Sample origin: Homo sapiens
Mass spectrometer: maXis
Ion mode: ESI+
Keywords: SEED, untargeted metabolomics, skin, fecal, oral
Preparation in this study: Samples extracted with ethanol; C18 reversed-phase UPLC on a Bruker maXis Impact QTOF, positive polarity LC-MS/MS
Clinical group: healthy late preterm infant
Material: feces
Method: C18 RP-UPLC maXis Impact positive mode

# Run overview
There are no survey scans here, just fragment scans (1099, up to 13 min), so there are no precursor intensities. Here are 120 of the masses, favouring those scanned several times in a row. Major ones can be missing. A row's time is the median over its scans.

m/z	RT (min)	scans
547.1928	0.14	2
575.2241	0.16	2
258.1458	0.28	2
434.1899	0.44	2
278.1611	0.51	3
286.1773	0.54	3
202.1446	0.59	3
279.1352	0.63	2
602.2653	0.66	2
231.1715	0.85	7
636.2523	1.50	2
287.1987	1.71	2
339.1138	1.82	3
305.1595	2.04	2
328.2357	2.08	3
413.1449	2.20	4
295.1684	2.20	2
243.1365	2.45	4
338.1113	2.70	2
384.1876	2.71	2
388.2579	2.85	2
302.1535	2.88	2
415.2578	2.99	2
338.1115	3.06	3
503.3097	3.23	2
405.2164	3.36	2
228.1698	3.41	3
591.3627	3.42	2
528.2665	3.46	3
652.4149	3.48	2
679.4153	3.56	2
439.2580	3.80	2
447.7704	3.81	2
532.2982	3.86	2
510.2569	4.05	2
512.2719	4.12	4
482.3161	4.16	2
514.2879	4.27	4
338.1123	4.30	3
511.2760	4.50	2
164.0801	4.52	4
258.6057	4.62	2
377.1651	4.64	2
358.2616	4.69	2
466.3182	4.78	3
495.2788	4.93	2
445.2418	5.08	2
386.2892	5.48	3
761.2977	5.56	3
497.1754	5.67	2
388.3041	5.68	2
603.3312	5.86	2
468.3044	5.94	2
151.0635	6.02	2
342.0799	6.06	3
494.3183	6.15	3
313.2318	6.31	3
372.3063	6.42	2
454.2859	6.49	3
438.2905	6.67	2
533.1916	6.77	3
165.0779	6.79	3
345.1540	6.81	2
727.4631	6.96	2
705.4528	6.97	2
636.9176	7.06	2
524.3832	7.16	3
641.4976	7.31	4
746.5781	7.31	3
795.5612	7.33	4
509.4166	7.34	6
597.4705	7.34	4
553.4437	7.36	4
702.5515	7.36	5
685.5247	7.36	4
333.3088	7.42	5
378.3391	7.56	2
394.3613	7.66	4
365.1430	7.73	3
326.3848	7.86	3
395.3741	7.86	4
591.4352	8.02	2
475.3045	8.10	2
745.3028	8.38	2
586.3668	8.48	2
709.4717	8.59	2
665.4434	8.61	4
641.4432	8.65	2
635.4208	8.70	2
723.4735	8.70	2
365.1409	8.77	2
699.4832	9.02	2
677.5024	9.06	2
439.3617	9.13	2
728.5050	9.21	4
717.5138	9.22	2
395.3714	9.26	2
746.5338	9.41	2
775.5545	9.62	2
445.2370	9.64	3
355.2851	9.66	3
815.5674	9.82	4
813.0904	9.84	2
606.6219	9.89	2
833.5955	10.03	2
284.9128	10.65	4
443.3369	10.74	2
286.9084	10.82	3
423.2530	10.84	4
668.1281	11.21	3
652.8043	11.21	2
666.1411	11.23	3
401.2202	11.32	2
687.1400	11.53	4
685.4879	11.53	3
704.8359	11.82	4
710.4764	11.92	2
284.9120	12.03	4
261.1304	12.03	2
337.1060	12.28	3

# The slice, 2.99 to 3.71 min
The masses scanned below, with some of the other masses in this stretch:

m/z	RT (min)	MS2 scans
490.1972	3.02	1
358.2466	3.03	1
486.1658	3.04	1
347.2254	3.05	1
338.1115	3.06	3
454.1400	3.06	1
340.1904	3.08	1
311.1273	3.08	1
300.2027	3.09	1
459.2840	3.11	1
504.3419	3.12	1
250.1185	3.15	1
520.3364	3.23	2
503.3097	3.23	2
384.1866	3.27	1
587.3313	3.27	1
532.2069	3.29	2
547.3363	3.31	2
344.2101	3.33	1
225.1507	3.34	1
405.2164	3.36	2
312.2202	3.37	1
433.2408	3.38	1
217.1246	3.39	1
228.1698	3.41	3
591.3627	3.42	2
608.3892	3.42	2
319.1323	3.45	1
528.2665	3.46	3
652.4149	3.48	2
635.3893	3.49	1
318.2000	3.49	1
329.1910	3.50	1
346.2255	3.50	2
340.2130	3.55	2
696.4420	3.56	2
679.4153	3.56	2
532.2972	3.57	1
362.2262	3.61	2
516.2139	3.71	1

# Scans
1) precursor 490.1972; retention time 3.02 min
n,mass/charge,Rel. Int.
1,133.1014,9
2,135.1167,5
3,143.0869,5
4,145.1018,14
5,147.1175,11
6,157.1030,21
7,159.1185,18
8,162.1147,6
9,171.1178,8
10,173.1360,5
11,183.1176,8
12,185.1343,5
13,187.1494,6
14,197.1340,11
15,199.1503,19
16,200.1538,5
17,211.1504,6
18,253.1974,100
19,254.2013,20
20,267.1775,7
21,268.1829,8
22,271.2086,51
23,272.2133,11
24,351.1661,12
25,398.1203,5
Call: Candidate ion formulas, none certain: C21H32NO12+ 0.12.

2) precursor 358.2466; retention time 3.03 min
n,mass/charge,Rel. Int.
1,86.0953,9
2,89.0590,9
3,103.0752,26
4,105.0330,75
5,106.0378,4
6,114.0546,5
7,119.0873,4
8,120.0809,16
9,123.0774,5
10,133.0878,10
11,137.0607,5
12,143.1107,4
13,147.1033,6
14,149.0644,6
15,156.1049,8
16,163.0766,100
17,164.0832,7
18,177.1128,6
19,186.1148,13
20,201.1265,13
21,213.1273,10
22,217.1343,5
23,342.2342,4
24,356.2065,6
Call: Tentatively COCCOCCOCCOCCOCCOCCOCCO (C15H32O8, [M+NH4]+). This scan alone may not settle the call. Confidence 0.62.
Candidates for C15H32O8 [M+NH4]+, with the chance of each:
COCCOCCOCCOCCOCCOCCOCCO: 0.62
none of these: 0.38
Peak formulas, by exact mass:
89.0590 C4H9O2+
103.0752 C5H11O2+
105.0330 C7H5O+
119.0873 C9H11+
137.0607 C8H9O2+
163.0766 C10H11O2+
177.1128 C8H17O4+

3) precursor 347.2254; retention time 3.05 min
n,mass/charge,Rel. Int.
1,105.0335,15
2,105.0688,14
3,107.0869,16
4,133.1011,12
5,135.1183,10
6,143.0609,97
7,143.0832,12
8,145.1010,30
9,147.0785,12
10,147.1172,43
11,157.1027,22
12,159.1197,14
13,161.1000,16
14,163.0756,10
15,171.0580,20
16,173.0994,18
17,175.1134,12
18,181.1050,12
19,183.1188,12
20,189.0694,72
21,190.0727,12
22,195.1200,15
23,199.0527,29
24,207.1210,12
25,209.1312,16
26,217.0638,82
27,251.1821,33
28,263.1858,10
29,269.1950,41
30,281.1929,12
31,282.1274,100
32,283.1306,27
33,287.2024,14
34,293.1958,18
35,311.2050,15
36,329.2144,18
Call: Losses from the precursor: H2O to 329.2144, 2 H2O to 311.2050, C2H4O2 to 287.2024. Low-mass fragments fit 135.1183 C10H15+, 107.0869 C8H11+.

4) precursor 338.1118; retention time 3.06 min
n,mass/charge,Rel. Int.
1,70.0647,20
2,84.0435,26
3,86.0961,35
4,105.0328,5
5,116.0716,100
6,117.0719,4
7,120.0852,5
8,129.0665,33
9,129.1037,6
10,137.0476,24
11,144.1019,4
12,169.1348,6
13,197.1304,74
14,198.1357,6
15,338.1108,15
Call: Low-mass fragments fit 129.1037 C6H13N2O+, 116.0716 C5H10NO2+, 86.0961 C5H12N+, 70.0647 C4H8N+. Commonly read as 86.0961 (leucine or isoleucine immonium), 70.0647 (proline immonium), though other structures fit. Candidate ion formulas, none certain: C11H21N3O7P+ 0.21.

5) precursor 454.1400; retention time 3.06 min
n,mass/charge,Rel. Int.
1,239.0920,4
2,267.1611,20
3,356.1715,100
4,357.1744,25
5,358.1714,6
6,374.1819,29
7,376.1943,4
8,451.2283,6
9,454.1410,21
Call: Losses from the precursor: SO3 to 374.1819. Candidate ion formulas, none certain: C17H28NO11S+ 0.28.

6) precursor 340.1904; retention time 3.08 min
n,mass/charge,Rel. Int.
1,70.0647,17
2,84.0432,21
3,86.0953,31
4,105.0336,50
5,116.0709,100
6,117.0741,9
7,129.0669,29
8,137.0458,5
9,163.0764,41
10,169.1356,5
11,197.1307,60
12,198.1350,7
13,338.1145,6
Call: Likely formula C16H25N3O5 ([M+H]+, ion C16H26N3O5+). Confidence 0.76.
Candidates for C16H25N3O5 [M+H]+, with the chance of each:
CCC(C)C(NC(=O)C1CCC(=O)N1)C(=O)N1CCCC1C(=O)O: 0.33
CC(C)CC(NC(=O)C1CCC(=O)N1)C(=O)N1CCCC1C(=O)O: 0.09
none of these: 0.58
Peak formulas, by exact mass:
70.0647 C4H8N+
84.0432 C4H6NO+
86.0953 C5H12N+
105.0336 C7H5O+
116.0709 C5H10NO2+
129.0669 C5H9N2O2+
137.0458 C4H9O5+
163.0764 C10H11O2+ (loss of C6H15N3O3)
197.1307 C15H17+

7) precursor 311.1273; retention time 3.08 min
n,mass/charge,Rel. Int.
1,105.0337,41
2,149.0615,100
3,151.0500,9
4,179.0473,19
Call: Tentative composition C19H19O4+. This scan alone may not settle the call. Much of the strong signal is not assigned to this ion.

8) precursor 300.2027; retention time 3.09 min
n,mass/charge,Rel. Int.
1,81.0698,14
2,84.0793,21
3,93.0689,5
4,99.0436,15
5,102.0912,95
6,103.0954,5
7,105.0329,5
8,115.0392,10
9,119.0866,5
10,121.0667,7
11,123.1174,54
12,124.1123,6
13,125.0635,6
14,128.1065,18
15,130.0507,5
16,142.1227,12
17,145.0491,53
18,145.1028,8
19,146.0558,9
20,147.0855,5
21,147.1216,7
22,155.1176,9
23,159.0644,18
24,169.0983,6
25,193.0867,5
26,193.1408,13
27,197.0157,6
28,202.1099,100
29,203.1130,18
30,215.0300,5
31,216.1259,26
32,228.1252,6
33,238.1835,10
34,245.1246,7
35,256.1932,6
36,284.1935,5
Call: Probably not a sample metabolite as such: magnesium adduct ion, MgC12H31NO4Na+. Confidence 0.56.

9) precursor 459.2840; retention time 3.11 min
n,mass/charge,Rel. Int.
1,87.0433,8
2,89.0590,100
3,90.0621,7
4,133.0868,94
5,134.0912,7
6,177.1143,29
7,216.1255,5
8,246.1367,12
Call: [M+H]+ of C20H42O11, probably decaethylene glycol, OCCOCCOCCOCCOCCOCCOCCOCCOCCOCCO. Confidence 0.85. Likely class: Organooxygen compounds.
Candidates for C20H42O11 [M+H]+, with the chance of each:
decaethylene glycol, OCCOCCOCCOCCOCCOCCOCCOCCOCCOCCO: 0.85
none of these: 0.15
Peak formulas, by exact mass:
87.0433 C4H7O2+
89.0590 C4H9O2+ (*CCOCCO)
133.0868 C6H13O3+ (*CCOCCOCCO)

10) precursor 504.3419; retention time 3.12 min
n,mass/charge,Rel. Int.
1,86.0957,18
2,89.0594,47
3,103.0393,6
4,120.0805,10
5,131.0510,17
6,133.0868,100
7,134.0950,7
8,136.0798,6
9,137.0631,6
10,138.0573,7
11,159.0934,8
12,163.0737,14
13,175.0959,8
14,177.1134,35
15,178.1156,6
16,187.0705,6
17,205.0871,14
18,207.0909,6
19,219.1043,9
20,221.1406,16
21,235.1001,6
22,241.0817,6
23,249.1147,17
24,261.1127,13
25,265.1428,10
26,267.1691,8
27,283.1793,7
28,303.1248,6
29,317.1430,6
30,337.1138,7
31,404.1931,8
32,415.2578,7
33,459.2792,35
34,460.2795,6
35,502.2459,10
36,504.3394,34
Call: Tentative composition C22H50NO11+. Confidence 0.65.
Peak formulas, by exact mass:
89.0594 C4H9O2+
103.0393 C4H7O3+
131.0510 C9H7O+
133.0868 C6H13O3+
163.0737 C10H11O2+
175.0959 C8H15O4+
177.1134 C8H17O4+
205.0871 C12H13O3+
261.1127 C15H17O4+
265.1428 C15H21O4+
303.1248 C10H23O10+
317.1430 C11H25O10+ (loss of C11H25NO)
459.2792 C20H43O11+ (loss of C2H7N)
460.2795 C19H42NO11+ (loss of C3H8)
504.3394 C22H50NO11+ precursor

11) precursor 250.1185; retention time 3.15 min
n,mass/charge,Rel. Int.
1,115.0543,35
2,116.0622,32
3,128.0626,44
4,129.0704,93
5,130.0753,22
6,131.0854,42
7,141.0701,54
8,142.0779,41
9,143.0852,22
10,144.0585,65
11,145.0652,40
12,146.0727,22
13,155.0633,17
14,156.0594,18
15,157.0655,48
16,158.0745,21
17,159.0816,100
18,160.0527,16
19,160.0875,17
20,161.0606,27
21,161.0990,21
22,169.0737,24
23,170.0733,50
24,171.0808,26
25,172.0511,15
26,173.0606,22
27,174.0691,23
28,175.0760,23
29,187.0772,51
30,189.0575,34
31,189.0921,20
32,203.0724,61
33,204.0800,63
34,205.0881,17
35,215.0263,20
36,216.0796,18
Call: Tentative composition C14H17O4+. What was isolated is the M+1 isotope of that ion. Confidence 0.78.

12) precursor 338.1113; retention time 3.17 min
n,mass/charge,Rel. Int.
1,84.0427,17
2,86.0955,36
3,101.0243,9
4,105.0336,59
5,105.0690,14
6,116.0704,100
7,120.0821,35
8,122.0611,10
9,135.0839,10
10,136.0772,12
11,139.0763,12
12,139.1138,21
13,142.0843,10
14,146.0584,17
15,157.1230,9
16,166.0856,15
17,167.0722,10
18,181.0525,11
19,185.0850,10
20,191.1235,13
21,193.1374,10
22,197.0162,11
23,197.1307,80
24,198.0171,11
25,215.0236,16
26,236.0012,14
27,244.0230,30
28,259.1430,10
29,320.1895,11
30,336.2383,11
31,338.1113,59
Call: Low-mass fragments fit 116.0704 C5H10NO2+, 86.0955 C5H12N+. Commonly read as 86.0955 (leucine or isoleucine immonium), though other structures fit.

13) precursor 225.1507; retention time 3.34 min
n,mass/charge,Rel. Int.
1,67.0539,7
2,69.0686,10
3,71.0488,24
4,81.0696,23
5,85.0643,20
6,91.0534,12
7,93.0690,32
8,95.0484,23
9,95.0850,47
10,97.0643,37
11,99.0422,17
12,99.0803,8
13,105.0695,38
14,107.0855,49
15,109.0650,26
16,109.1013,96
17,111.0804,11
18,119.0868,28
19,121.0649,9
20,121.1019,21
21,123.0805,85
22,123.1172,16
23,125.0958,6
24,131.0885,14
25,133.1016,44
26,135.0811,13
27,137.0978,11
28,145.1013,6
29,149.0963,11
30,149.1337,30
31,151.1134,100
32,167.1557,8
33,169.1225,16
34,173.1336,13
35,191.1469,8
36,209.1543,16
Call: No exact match. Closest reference: 3-hydroxy-4-decenoic acid, CCCCCC=CC(O)CC(=O)O ([M+H-H2O]+ 169.1223), shifted by +56.0262 (+C3H4O). Ion formula C13H21O3+. The formula is firmer than the structure.
Peak formulas, by exact mass:
67.0539 C5H7+ (loss of C8H14O3)
69.0686 C5H9+ (loss of C8H12O3)
71.0488 C4H7O+ (loss of C9H14O2)
81.0696 C6H9+ (loss of C7H12O3)
85.0643 C5H9O+ (loss of C8H12O2)
91.0534 C7H7+ (loss of C6H14O3)
93.0690 C7H9+ (loss of C6H12O3)
95.0484 C6H7O+ (loss of C7H14O2)
95.0850 C7H11+ (loss of C6H10O3)
97.0643 C6H9O+ (loss of C7H12O2)
99.0422 C5H7O2+ (loss of C8H14O)
99.0803 C6H11O+ (loss of C7H10O2)
105.0695 C8H9+ (loss of C5H12O3)
107.0855 C8H11+ (loss of C5H10O3)
109.0650 C7H9O+ (loss of C6H12O2)
109.1013 C8H13+ (loss of C5H8O3)
111.0804 C7H11O+ (loss of C6H10O2)
121.0649 C8H9O+ (loss of C5H12O2)
123.0805 C8H11O+ (loss of C5H10O2)
123.1172 C9H15+ (loss of C4H6O3)
125.0958 C8H13O+ (loss of C5H8O2)
133.1016 C10H13+ (loss of C3H8O3)
135.0811 C9H11O+ (loss of C4H10O2)
137.0978 C9H13O+ (loss of C4H8O2)
149.0963 C10H13O+ (loss of C3H8O2)
151.1134 C10H15O+ (loss of C3H6O2)
169.1225 C10H17O2+ (loss of C3H4O)

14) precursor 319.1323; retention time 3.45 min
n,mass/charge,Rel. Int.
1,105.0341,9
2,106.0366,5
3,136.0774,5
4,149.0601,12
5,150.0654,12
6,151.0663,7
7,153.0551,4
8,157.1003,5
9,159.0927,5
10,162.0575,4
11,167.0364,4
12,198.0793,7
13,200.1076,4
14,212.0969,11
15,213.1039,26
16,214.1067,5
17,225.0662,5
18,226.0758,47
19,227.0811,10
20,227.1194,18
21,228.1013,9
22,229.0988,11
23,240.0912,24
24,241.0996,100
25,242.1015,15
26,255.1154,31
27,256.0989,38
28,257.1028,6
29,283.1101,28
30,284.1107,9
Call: Likely formula C16H18N2O5 ([M+H]+, ion C16H19N2O5+). Confidence 0.92.
Candidates for C16H18N2O5 [M+H]+, with the chance of each:
C=CC1=C(C)C(O)(C=C2NC(=O)C(CCC(=O)O)=C2C)NC1=O: 0.09
C=CC1=C(C)C(=O)NC1(O)C=C1NC(=O)C(CCC(=O)O)=C1C: 0.08
C=CC1=C(C)C(=O)NC1=CC1(O)NC(=O)C(CCC(=O)O)=C1C: 0.05
none of these: 0.78
Peak formulas, by exact mass:
105.0341 C7H5O+
136.0774 C8H10NO+ (loss of C8H9NO4)
149.0601 C9H9O2+ (loss of C7H10N2O3)
153.0551 C8H9O3+ (loss of C8H10N2O2)
157.1003 C12H13+ (loss of C4H6N2O5)
159.0927 C10H11N2+ (loss of C6H8O5)
200.1076 C13H14NO+ (loss of C3H5NO4)
213.1039 C13H13N2O+ (loss of C3H6O4)
225.0662 C13H9N2O2+
227.1194 C14H15N2O+ (loss of C2H4O4)
228.1013 C14H14NO2+ (loss of C2H5NO3)
229.0988 C13H13N2O2+ (loss of C3H6O3)
241.0996 C14H13N2O2+ (loss of C2H6O3)
255.1154 C15H15N2O2+ (loss of CH2O2 + H2O)
256.0989 C15H14NO3+ (loss of CH5NO2)
283.1101 C16H15N2O3+ (loss of 2 H2O)

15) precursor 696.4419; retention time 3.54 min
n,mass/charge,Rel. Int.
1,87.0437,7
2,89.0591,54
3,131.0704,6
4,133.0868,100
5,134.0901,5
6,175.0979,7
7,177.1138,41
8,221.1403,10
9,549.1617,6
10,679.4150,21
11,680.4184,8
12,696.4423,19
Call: [M+NH4]+ of C30H62O16, probably HO-PEG15-OH, OCCOCCOCCOCCOCCOCCOCCOCCOCCOCCOCCOCCOCCOCCOCCO. Confidence 0.75. Likely class: Organooxygen compounds.
Candidates for C30H62O16 [M+NH4]+, with the chance of each:
HO-PEG15-OH, OCCOCCOCCOCCOCCOCCOCCOCCOCCOCCOCCOCCOCCOCCOCCO: 0.75
none of these: 0.25
Peak formulas, by exact mass:
87.0437 C4H7O2+
89.0591 C4H9O2+ (*CCOCCO)
131.0704 C6H11O3+
133.0868 C6H13O3+ (*CCOCCOCCO)
175.0979 C8H15O4+
177.1138 C8H17O4+ (*CCOCCOCCOCCO)
679.4150 C30H63O16+ (loss of NH3)
696.4423 C30H66NO16+ precursor

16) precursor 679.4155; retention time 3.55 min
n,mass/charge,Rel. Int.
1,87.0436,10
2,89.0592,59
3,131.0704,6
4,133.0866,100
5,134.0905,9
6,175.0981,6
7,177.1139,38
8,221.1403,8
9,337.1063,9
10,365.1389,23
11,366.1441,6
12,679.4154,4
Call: Elutes with scan 15, and the two masses fit one molecule, C30H62O16, as [M+NH4]+ there and [M+H]+ here. That would make the ion C30H63O16+.
Peak formulas, by exact mass:
87.0436 C4H7O2+
89.0592 C4H9O2+
131.0704 C6H11O3+
133.0866 C6H13O3+
175.0981 C8H15O4+
177.1139 C8H17O4+
221.1403 C10H21O5+
679.4154 C30H63O16+ precursor

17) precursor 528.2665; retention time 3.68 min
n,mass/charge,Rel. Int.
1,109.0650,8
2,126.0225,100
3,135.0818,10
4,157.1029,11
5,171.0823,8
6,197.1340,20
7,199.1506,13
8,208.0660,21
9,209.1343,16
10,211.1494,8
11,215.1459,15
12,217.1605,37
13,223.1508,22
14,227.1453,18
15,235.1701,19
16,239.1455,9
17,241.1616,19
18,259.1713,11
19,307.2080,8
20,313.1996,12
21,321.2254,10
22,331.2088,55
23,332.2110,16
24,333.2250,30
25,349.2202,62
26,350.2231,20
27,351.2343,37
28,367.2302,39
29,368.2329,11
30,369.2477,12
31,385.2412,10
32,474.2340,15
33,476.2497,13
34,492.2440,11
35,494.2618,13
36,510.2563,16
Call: Losses from the precursor: H2O to 510.2563, 2 H2O to 492.2440, 3 H2O to 474.2340. Candidate ion formulas, none certain: C26H42NO8S+ 0.49. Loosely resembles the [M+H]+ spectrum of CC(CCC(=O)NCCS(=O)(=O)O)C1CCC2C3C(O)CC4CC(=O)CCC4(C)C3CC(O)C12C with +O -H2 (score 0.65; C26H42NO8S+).

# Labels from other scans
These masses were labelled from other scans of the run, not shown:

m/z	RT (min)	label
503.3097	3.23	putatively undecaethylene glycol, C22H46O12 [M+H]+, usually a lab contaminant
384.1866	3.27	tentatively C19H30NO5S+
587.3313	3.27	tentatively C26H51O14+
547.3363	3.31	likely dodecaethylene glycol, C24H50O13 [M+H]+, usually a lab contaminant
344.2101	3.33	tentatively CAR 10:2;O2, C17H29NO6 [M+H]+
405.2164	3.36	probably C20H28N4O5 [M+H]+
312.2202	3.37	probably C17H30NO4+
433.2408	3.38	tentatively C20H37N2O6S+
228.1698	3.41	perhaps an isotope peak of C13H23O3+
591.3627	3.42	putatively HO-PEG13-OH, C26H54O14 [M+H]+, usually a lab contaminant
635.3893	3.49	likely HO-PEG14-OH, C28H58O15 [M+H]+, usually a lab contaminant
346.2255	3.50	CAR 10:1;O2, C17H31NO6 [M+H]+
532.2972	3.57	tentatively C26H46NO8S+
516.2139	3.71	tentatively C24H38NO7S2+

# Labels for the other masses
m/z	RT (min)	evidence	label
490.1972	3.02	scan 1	unknown
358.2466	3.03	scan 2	tentatively COCCOCCOCCOCCOCCOCCOCCO, C15H32O8 [M+NH4]+, usually a lab contaminant
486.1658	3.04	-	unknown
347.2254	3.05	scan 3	unknown
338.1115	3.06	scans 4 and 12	unknown
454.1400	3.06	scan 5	unknown
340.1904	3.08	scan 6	probably C16H25N3O5 [M+H]+
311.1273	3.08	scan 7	tentatively C19H19O4+ (the spectrum may be mixed)
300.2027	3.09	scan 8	probably a magnesium adduct ion
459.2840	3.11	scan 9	likely decaethylene glycol, C20H42O11 [M+H]+, usually a lab contaminant
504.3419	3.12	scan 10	tentatively C22H50NO11+
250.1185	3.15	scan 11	perhaps an isotope peak of C14H17O4+
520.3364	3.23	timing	probably [M+NH4]+ of the molecule that gives 503.3097 (putatively undecaethylene glycol), usually a lab contaminant
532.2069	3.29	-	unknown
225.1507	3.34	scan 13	C13H21O3+
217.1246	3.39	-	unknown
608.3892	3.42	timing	probably [M+NH4]+ of the molecule that gives 591.3627 (putatively HO-PEG13-OH), usually a lab contaminant
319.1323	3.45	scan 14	probably C16H18N2O5 [M+H]+
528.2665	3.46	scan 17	unknown
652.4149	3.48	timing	probably [M+NH4]+ of the molecule that gives 635.3893 (likely HO-PEG14-OH), usually a lab contaminant
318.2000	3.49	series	probably an ethoxylated polymer, one of a series 44.026 Da apart in neutral mass
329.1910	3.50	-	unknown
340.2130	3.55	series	probably an ethoxylated polymer, one of a series 44.026 Da apart in neutral mass
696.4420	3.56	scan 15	likely HO-PEG15-OH, C30H62O16 [M+NH4]+, usually a lab contaminant
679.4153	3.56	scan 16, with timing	probably [M+H]+ of the molecule that gives 696.4420 (likely HO-PEG15-OH), usually a lab contaminant
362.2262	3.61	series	probably an ethoxylated polymer, one of a series 44.026 Da apart in neutral mass

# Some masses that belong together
- At 3.23 min, 2 masses probably come from one molecule, putatively undecaethylene glycol (C22H46O12), usually a lab contaminant: 503.3097 [M+H]+ and 520.3364 [M+NH4]+.
- At 3.42 min, 2 masses probably come from one molecule, putatively HO-PEG13-OH (C26H54O14), usually a lab contaminant: 591.3627 [M+H]+ and 608.3892 [M+NH4]+.
- At 3.49 min, 2 masses probably come from one molecule, likely HO-PEG14-OH (C28H58O15), usually a lab contaminant: 635.3893 [M+H]+ and 652.4149 [M+NH4]+.
- At 3.56 min, 2 masses probably come from one molecule, likely HO-PEG15-OH (C30H62O16), usually a lab contaminant: 696.4420 [M+NH4]+ and 679.4153 [M+H]+.